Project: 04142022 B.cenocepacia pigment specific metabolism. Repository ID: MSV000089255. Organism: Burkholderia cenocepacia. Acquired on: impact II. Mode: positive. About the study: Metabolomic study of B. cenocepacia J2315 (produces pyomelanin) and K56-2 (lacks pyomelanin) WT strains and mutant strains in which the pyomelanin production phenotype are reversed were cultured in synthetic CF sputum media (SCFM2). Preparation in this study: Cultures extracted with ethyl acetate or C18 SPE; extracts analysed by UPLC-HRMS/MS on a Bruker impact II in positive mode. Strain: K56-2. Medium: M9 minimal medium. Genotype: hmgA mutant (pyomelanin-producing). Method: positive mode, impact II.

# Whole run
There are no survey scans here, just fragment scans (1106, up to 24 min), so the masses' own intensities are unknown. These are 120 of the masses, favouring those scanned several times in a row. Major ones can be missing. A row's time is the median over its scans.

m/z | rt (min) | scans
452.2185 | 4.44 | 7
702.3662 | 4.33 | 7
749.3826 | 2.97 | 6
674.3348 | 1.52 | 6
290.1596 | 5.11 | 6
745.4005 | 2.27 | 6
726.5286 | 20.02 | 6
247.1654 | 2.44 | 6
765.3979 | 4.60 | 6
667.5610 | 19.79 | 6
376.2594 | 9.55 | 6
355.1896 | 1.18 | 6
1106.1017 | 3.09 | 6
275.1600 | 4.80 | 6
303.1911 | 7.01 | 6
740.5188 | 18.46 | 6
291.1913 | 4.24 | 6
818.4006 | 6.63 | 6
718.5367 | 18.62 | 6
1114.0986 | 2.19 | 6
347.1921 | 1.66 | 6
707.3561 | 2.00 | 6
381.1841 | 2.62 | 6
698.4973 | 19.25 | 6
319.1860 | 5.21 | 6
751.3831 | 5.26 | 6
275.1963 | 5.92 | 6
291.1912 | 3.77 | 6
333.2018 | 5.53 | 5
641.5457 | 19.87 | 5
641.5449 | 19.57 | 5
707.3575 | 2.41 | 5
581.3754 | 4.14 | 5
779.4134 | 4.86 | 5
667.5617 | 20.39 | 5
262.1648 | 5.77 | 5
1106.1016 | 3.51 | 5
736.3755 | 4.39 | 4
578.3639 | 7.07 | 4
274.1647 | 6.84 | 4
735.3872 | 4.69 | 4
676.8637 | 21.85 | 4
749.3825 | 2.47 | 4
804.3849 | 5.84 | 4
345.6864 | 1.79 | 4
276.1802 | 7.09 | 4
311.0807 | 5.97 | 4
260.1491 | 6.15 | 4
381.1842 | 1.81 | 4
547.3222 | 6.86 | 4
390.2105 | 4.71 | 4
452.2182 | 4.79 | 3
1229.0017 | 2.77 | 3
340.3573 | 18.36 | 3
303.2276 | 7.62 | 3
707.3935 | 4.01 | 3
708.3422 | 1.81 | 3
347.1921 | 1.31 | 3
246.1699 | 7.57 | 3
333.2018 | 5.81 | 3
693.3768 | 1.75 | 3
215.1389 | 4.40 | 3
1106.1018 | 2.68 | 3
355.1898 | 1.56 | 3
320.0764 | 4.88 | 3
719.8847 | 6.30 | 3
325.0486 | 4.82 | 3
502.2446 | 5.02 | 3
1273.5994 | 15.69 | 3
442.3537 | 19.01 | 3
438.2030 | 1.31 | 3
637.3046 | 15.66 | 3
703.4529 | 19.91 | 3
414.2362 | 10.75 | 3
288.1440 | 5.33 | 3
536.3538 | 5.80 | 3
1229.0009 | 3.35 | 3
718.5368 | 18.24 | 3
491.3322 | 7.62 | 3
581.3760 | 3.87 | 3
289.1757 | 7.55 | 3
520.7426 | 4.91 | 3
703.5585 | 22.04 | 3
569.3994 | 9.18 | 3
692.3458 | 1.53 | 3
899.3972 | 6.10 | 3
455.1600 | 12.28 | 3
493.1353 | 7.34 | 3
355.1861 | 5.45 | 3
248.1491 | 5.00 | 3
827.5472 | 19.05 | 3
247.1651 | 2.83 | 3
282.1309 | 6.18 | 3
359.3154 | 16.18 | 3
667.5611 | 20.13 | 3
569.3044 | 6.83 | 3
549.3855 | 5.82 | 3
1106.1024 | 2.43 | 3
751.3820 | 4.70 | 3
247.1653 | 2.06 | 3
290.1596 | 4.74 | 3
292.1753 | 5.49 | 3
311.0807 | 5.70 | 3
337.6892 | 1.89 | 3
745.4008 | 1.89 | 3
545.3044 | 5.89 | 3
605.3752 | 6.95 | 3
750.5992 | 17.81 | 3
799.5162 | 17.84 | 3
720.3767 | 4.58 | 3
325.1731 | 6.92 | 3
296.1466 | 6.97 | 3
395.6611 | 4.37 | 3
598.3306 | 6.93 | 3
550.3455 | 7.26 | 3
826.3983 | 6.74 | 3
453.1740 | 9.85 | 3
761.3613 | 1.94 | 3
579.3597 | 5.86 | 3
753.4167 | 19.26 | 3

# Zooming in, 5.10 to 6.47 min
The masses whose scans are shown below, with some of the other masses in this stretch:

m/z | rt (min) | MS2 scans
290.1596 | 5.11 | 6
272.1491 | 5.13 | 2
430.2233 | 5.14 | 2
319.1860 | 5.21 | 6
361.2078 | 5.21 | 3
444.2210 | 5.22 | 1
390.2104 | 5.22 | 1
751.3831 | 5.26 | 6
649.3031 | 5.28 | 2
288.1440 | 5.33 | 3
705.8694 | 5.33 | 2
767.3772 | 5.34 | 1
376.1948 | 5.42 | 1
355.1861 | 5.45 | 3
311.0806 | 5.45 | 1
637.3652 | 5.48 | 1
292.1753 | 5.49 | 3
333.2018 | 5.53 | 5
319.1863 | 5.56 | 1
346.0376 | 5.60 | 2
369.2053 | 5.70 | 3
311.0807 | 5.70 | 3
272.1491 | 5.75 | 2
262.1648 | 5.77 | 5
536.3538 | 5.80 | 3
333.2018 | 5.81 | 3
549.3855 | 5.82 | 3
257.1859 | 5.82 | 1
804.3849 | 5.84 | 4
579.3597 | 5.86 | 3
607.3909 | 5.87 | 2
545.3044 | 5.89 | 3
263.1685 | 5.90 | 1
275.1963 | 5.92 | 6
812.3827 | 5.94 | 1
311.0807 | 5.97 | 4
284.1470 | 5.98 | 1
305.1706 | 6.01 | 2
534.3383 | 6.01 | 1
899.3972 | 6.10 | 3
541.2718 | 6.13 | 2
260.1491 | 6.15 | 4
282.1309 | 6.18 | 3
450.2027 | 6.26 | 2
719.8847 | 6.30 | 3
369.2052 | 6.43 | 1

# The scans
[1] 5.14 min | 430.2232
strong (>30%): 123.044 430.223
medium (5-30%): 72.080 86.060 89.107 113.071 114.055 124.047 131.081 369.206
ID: Low-mass fragments fit 114.055 C5H8NO2+, 113.071 C5H9N2O+, 89.107 C4H13N2+, 86.060 C4H8NO+, 72.080 C4H10N+.

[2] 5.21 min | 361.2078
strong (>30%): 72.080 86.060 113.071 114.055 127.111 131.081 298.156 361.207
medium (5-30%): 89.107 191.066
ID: Best ion formula, uncertain: C15H29N4O6+. This spectrum alone may not be enough to confirm it. Estimated probability 0.75.
Possible structures for C15H28N4O6 [M+H]+ (probability): Ile-Gln-Thr, CCC(C)C(N)C(=O)NC(CCC(N)=O)C(=O)NC(C(=O)O)C(C)O 0.17; Leu-Gln-Thr, CC(C)CC(N)C(=O)NC(CCC(N)=O)C(=O)NC(C(=O)O)C(C)O 0.05; none of these 0.78
Assigned peaks: 72.080 = C4H10N+; 86.060 = C4H8NO+; 89.107 = C4H13N2+; 113.071 = C5H9N2O+; 114.055 = C5H8NO2+; 127.111 = C8H15O+; 191.066 = C6H11N2O5+ loss of C9H18N2O; 361.207 = precursor

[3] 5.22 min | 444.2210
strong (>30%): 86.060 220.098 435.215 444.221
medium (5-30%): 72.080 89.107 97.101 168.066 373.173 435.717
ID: Low-mass fragments fit 97.101 C7H13+, 89.107 C4H13N2+, 86.060 C4H8NO+, 72.080 C4H10N+.

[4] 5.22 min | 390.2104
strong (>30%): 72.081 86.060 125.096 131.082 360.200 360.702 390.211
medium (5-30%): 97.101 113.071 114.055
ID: Neutral losses: CH2O to 360.200. Low-mass fragments fit 114.055 C5H8NO2+, 113.071 C5H9N2O+, 97.101 C7H13+, 86.060 C4H8NO+, 72.081 C4H10N+.

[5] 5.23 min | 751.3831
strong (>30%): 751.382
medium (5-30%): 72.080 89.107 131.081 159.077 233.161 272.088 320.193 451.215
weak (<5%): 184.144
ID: Likely formula C30H54N8O14 ([M+H]+, ion C30H55N8O14+). Estimated probability 0.74.
Assigned peaks: 72.080 = C4H10N+; 89.107 = C4H13N2+; 159.077 = C6H11N2O3+; 184.144 = C9H18N3O+; 233.161 = C9H21N4O3+; 320.193 = C12H26N5O5+; 751.382 = precursor

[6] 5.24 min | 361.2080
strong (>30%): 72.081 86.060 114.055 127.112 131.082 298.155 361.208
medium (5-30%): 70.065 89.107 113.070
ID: Best ion formula, uncertain: C15H29N4O6+. This spectrum alone may not be enough to confirm it. Estimated probability 0.70.
Possible structures for C15H28N4O6 [M+H]+ (probability): Ile-Gln-Thr, CCC(C)C(N)C(=O)NC(CCC(N)=O)C(=O)NC(C(=O)O)C(C)O 0.15; Leu-Gln-Thr, CC(C)CC(N)C(=O)NC(CCC(N)=O)C(=O)NC(C(=O)O)C(C)O 0.05; none of these 0.80
Assigned peaks: 70.065 = C4H8N+; 72.081 = C4H10N+; 86.060 = C4H8NO+; 89.107 = C4H13N2+; 113.070 = C5H9N2O+; 114.055 = C5H8NO2+; 127.112 = C8H15O+; 361.208 = precursor

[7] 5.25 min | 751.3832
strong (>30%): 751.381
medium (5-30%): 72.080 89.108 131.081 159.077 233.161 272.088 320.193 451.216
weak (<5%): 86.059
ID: Likely formula C30H54N8O14 ([M+H]+, ion C30H55N8O14+). Estimated probability 0.74.
Assigned peaks: 72.080 = C4H10N+; 86.059 = C4H8NO+; 89.108 = C4H13N2+; 159.077 = C6H11N2O3+; 233.161 = C9H21N4O3+; 320.193 = C12H26N5O5+; 751.381 = precursor

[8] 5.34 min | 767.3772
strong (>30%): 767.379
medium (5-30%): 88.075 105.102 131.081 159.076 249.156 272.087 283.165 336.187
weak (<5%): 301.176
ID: Low-mass fragments fit 105.102 C4H13N2O+, 88.075 C4H10NO+.

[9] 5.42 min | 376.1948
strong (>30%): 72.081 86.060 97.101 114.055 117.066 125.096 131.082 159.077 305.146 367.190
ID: Low-mass fragments fit 114.055 C5H8NO2+, 97.101 C7H13+, 86.060 C4H8NO+, 72.081 C4H10N+.

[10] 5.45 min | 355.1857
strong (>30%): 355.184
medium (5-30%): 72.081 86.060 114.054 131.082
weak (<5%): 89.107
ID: Best ion formula, uncertain: C15H28N2NaO6+. Another ion of the same compound would help confirm this. Estimated probability 0.60.
Assigned peaks: 72.081 = C4H10N+; 86.060 = C4H8NO+; 89.107 = C4H13N2+; 114.054 = C5H8NO2+; 355.184 = precursor

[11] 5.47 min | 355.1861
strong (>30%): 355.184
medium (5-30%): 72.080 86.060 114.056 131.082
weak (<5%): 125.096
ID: Likely formula C15H28N2O6 ([M+Na]+, ion C15H28N2NaO6+). Another ion of the same compound would help confirm this. Estimated probability 0.70.
Assigned peaks: 72.080 = C4H10N+; 86.060 = C4H8NO+; 114.056 = C5H8NO2+; 125.096 = C8H13O+; 355.184 = precursor

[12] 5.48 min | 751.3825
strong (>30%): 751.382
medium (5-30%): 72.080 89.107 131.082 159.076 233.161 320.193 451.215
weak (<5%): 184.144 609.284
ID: Likely formula C30H54N8O14 ([M+H]+, ion C30H55N8O14+). Estimated probability 0.72.
Assigned peaks: 72.080 = C4H10N+; 89.107 = C4H13N2+; 159.076 = C6H11N2O3+; 184.144 = C9H18N3O+; 233.161 = C9H21N4O3+; 320.193 = C12H26N5O5+; 751.382 = precursor

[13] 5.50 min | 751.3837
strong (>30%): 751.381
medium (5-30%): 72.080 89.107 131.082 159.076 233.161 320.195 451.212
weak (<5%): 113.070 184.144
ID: Likely formula C30H54N8O14 ([M+H]+, ion C30H55N8O14+). Estimated probability 0.71.
Assigned peaks: 72.080 = C4H10N+; 89.107 = C4H13N2+; 113.070 = C5H9N2O+; 159.076 = C6H11N2O3+; 184.144 = C9H18N3O+; 233.161 = C9H21N4O3+; 751.381 = precursor

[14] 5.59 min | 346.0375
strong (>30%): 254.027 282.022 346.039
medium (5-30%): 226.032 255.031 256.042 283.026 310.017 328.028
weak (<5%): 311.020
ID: Likely formula C16H11NO6S ([M+H]+, ion C16H12NO6S+). Estimated probability 0.70.
Assigned peaks: 254.027 = C14H8NO2S+ loss of C2H4O4; 256.042 = C14H10NO2S+ loss of C2H2O4; 282.022 = C15H8NO3S+ loss of CH2O2 + H2O; 328.028 = C16H10NO5S+ loss of H2O; 346.039 = precursor

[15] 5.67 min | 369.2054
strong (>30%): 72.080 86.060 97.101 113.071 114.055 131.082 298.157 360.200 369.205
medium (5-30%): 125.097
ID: Low-mass fragments fit 114.055 C5H8NO2+, 113.071 C5H9N2O+, 97.101 C7H13+, 86.060 C4H8NO+, 72.080 C4H10N+.

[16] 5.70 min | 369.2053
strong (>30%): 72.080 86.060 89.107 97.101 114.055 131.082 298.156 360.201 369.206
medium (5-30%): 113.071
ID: Low-mass fragments fit 114.055 C5H8NO2+, 113.071 C5H9N2O+, 97.101 C7H13+, 89.107 C4H13N2+, 86.060 C4H8NO+, 72.080 C4H10N+.

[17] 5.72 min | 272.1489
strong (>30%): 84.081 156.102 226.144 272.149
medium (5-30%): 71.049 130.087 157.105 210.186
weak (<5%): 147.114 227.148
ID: Likely formula C13H21NO5 ([M+H]+, ion C13H22NO5+). Estimated probability 0.72.
Assigned peaks: 71.049 = C4H7O+; 84.081 = C5H10N+ loss of C8H12O5; 130.087 = C6H12NO2+ loss of C7H10O3; 156.102 = C8H14NO2+ loss of C5H8O3; 226.144 = C12H20NO3+ loss of CH2O2; 272.149 = precursor

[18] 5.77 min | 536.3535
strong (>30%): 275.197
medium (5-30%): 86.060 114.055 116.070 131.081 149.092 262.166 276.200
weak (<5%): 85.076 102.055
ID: Low-mass fragments fit 116.070 C5H10NO2+, 114.055 C5H8NO2+, 86.060 C4H8NO+.

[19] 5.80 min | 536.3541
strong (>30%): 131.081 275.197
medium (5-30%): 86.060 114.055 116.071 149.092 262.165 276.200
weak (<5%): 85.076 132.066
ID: Low-mass fragments fit 116.071 C5H10NO2+, 114.055 C5H8NO2+, 86.060 C4H8NO+.

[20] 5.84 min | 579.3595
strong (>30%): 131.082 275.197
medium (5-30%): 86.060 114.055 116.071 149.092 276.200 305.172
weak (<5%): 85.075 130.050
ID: Low-mass fragments fit 116.071 C5H10NO2+, 114.055 C5H8NO2+, 86.060 C4H8NO+.

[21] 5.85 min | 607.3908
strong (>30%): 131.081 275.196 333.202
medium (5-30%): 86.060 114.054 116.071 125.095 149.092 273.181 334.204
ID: Best ion formula, uncertain: C28H55N4O10+. Estimated probability 0.51.
Assigned peaks: 86.060 = C4H8NO+; 114.054 = C5H8NO2+; 116.071 = C5H10NO2+; 125.095 = C8H13O+; 149.092 = C5H13N2O3+; 273.181 = C13H25N2O4+; 275.196 = C13H27N2O4+; 333.202 = C15H29N2O6+

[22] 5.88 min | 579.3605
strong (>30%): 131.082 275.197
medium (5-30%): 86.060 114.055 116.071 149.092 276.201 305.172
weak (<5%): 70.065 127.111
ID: Low-mass fragments fit 116.071 C5H10NO2+, 114.055 C5H8NO2+, 86.060 C4H8NO+.

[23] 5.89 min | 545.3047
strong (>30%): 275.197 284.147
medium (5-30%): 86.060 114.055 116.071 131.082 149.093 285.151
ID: Best ion formula, uncertain: C24H46N2NaO10+. Another ion of the same compound would help confirm this. Estimated probability 0.70.
Assigned peaks: 86.060 = C4H8NO+; 114.055 = C5H8NO2+; 116.071 = C5H10NO2+

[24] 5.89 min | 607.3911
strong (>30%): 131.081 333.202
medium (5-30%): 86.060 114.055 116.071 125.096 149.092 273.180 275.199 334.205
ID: Best ion formula, uncertain: C28H55N4O10+. Estimated probability 0.51.
Assigned peaks: 86.060 = C4H8NO+; 114.055 = C5H8NO2+; 116.071 = C5H10NO2+; 125.096 = C8H13O+; 149.092 = C5H13N2O3+; 273.180 = C13H25N2O4+; 333.202 = C15H29N2O6+

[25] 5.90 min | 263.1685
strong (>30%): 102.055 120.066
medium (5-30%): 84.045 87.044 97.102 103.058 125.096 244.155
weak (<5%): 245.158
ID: Likely formula C12H23NO5 ([M+H]+, ion C12H24NO5+). What was isolated is the M+1 isotope of that ion. Estimated probability 0.84.

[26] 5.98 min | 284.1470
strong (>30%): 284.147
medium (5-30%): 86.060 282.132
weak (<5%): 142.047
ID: The ion is C12H23NNaO5+. Another ion of the same compound would help confirm this.

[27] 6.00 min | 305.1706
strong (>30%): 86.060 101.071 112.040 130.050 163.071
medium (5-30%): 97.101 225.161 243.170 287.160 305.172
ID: Likely formula C13H24N2O6 ([M+H]+, ion C13H25N2O6+). Estimated probability 0.73.
Assigned peaks: 86.060 = C4H8NO+; 97.101 = C7H13+; 101.071 = C4H9N2O+; 112.040 = C5H6NO2+ loss of C8H19NO4; 130.050 = C5H8NO3+ loss of C8H17NO3; 163.071 = C5H11N2O4+ loss of C8H14O2; 225.161 = C12H21N2O2+ loss of CH4O4; 243.170 = C12H23N2O3+ loss of CH2O3; 287.160 = C13H23N2O5+ loss of H2O; 305.172 = precursor

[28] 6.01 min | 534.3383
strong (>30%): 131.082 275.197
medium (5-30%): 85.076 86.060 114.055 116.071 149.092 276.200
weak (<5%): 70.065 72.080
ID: Low-mass fragments fit 116.071 C5H10NO2+, 114.055 C5H8NO2+, 86.060 C4H8NO+, 85.076 C4H9N2+.

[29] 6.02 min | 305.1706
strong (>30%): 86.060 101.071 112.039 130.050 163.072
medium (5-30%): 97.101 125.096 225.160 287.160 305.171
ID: Likely formula C13H24N2O6 ([M+H]+, ion C13H25N2O6+). Estimated probability 0.73.
Assigned peaks: 86.060 = C4H8NO+; 97.101 = C7H13+; 101.071 = C4H9N2O+; 112.039 = C5H6NO2+ loss of C8H19NO4; 125.096 = C8H13O+ loss of C5H12N2O5; 130.050 = C5H8NO3+ loss of C8H17NO3; 163.072 = C5H11N2O4+ loss of C8H14O2; 225.160 = C12H21N2O2+ loss of CH4O4; 287.160 = C13H23N2O5+ loss of H2O; 305.171 = precursor

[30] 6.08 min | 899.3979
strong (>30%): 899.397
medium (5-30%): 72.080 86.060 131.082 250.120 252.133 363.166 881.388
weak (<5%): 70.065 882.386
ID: Neutral losses: H2O to 881.388. Low-mass fragments fit 86.060 C4H8NO+, 72.080 C4H10N+, 70.065 C4H8N+.

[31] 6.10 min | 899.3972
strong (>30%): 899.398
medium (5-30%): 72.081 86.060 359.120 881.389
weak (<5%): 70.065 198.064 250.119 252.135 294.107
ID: Neutral losses: H2O to 881.389. Low-mass fragments fit 86.060 C4H8NO+, 72.081 C4H10N+, 70.065 C4H8N+.

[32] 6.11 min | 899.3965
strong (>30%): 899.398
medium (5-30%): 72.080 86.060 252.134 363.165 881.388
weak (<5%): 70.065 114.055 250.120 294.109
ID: Neutral losses: H2O to 881.388. Low-mass fragments fit 114.055 C5H8NO2+, 86.060 C4H8NO+, 72.080 C4H10N+, 70.065 C4H8N+.

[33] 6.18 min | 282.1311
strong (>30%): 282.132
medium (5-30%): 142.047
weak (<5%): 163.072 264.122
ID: Likely formula C12H21NO5 ([M+Na]+, ion C12H21NNaO5+). Estimated probability 0.73.
Assigned peaks: 142.047 = C4H9NNaO3+ loss of C8H12O2; 163.072 = C8H12NaO2+ loss of C4H9NO3; 264.122 = C12H19NNaO4+ loss of H2O; 282.132 = precursor

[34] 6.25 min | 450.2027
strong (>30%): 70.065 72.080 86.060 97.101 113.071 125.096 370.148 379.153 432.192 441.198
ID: Neutral losses: H2O to 432.192. Low-mass fragments fit 113.071 C5H9N2O+, 97.101 C7H13+, 86.060 C4H8NO+, 72.080 C4H10N+, 70.065 C4H8N+.

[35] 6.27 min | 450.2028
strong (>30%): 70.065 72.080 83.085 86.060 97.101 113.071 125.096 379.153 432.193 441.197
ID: Neutral losses: H2O to 432.193. Low-mass fragments fit 113.071 C5H9N2O+, 97.101 C7H13+, 86.060 C4H8NO+, 83.085 C6H11+, 72.080 C4H10N+, 70.065 C4H8N+. Candidate ion formulas, none certain: C25H28N3O5+, score 0.27.

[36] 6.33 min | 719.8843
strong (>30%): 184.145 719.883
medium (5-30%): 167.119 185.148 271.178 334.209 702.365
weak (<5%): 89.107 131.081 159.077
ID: Low-mass fragments fit 167.119 C9H15N2O+, 89.107 C4H13N2+.

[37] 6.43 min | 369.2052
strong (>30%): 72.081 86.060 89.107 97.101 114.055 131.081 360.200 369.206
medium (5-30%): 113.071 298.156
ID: Low-mass fragments fit 114.055 C5H8NO2+, 113.071 C5H9N2O+, 97.101 C7H13+, 89.107 C4H13N2+, 86.060 C4H8NO+, 72.081 C4H10N+.

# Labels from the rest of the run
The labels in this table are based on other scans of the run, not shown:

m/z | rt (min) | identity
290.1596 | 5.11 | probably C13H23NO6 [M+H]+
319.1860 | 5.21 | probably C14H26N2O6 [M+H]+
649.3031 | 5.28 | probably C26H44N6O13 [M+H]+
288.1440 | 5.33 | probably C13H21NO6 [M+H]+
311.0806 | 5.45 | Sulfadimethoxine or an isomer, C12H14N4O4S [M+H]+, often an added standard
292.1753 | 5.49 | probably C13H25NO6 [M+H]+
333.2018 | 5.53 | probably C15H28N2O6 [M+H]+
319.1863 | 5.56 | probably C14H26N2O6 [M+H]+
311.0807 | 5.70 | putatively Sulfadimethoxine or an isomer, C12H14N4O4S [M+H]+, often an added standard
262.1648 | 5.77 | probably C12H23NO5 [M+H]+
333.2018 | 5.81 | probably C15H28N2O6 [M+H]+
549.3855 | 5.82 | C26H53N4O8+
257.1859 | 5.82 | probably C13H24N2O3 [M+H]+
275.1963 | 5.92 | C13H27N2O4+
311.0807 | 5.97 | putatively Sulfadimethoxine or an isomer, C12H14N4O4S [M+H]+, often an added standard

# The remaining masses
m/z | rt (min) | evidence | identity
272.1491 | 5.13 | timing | probably [M+H-H2O]+ of the molecule that gives 290.1596 (C13H23NO6)
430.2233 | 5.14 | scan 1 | unassigned
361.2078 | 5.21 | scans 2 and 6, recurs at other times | tentatively C15H29N4O6+ (perhaps background, or a peak's tail)
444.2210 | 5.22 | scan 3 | unassigned
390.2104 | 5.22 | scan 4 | unassigned
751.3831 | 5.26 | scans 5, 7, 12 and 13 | probably C30H54N8O14 [M+H]+
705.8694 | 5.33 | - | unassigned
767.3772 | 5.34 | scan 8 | unassigned
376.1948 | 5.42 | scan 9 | unassigned
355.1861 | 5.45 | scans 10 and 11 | probably C15H28N2O6 [M+Na]+
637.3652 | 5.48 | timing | probably [2M+H]+ of the molecule that gives 319.1863 (C14H26N2O6)
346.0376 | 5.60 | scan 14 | probably C16H11NO6S [M+H]+
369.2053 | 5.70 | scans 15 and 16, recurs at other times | unassigned (perhaps background, or a peak's tail)
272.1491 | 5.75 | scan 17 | probably C13H21NO5 [M+H]+
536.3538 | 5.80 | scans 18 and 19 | unassigned
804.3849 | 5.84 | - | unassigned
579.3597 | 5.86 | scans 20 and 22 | unassigned
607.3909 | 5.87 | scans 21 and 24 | tentatively C28H55N4O10+
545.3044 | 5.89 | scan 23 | tentatively C24H46N2NaO10+
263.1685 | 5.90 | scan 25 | perhaps an isotope peak of C12H24NO5+
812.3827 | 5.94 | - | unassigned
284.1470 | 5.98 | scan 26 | probably C12H23NNaO5+
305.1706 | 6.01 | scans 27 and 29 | probably C13H24N2O6 [M+H]+
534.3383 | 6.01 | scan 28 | unassigned
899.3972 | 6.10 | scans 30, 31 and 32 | unassigned
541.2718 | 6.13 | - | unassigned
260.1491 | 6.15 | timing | probably [M+H]+ of the molecule that gives 282.1309 (C12H21NO5)
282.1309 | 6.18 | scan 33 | probably C12H21NO5 [M+Na]+
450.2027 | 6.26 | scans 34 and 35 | unassigned
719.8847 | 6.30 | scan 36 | unassigned
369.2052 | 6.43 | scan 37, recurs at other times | unassigned (perhaps background, or a peak's tail)

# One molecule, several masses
- At 5.11 min, 2 masses probably come from one molecule, C13H23NO6: 290.1596 [M+H]+ and 272.1491 [M+H-H2O]+.
- At 5.56 min, 2 masses probably come from one molecule, C14H26N2O6: 319.1863 [M+H]+ and 637.3652 [2M+H]+.
- At 6.18 min, 2 masses probably come from one molecule, C12H21NO5: 282.1309 [M+Na]+ and 260.1491 [M+H]+.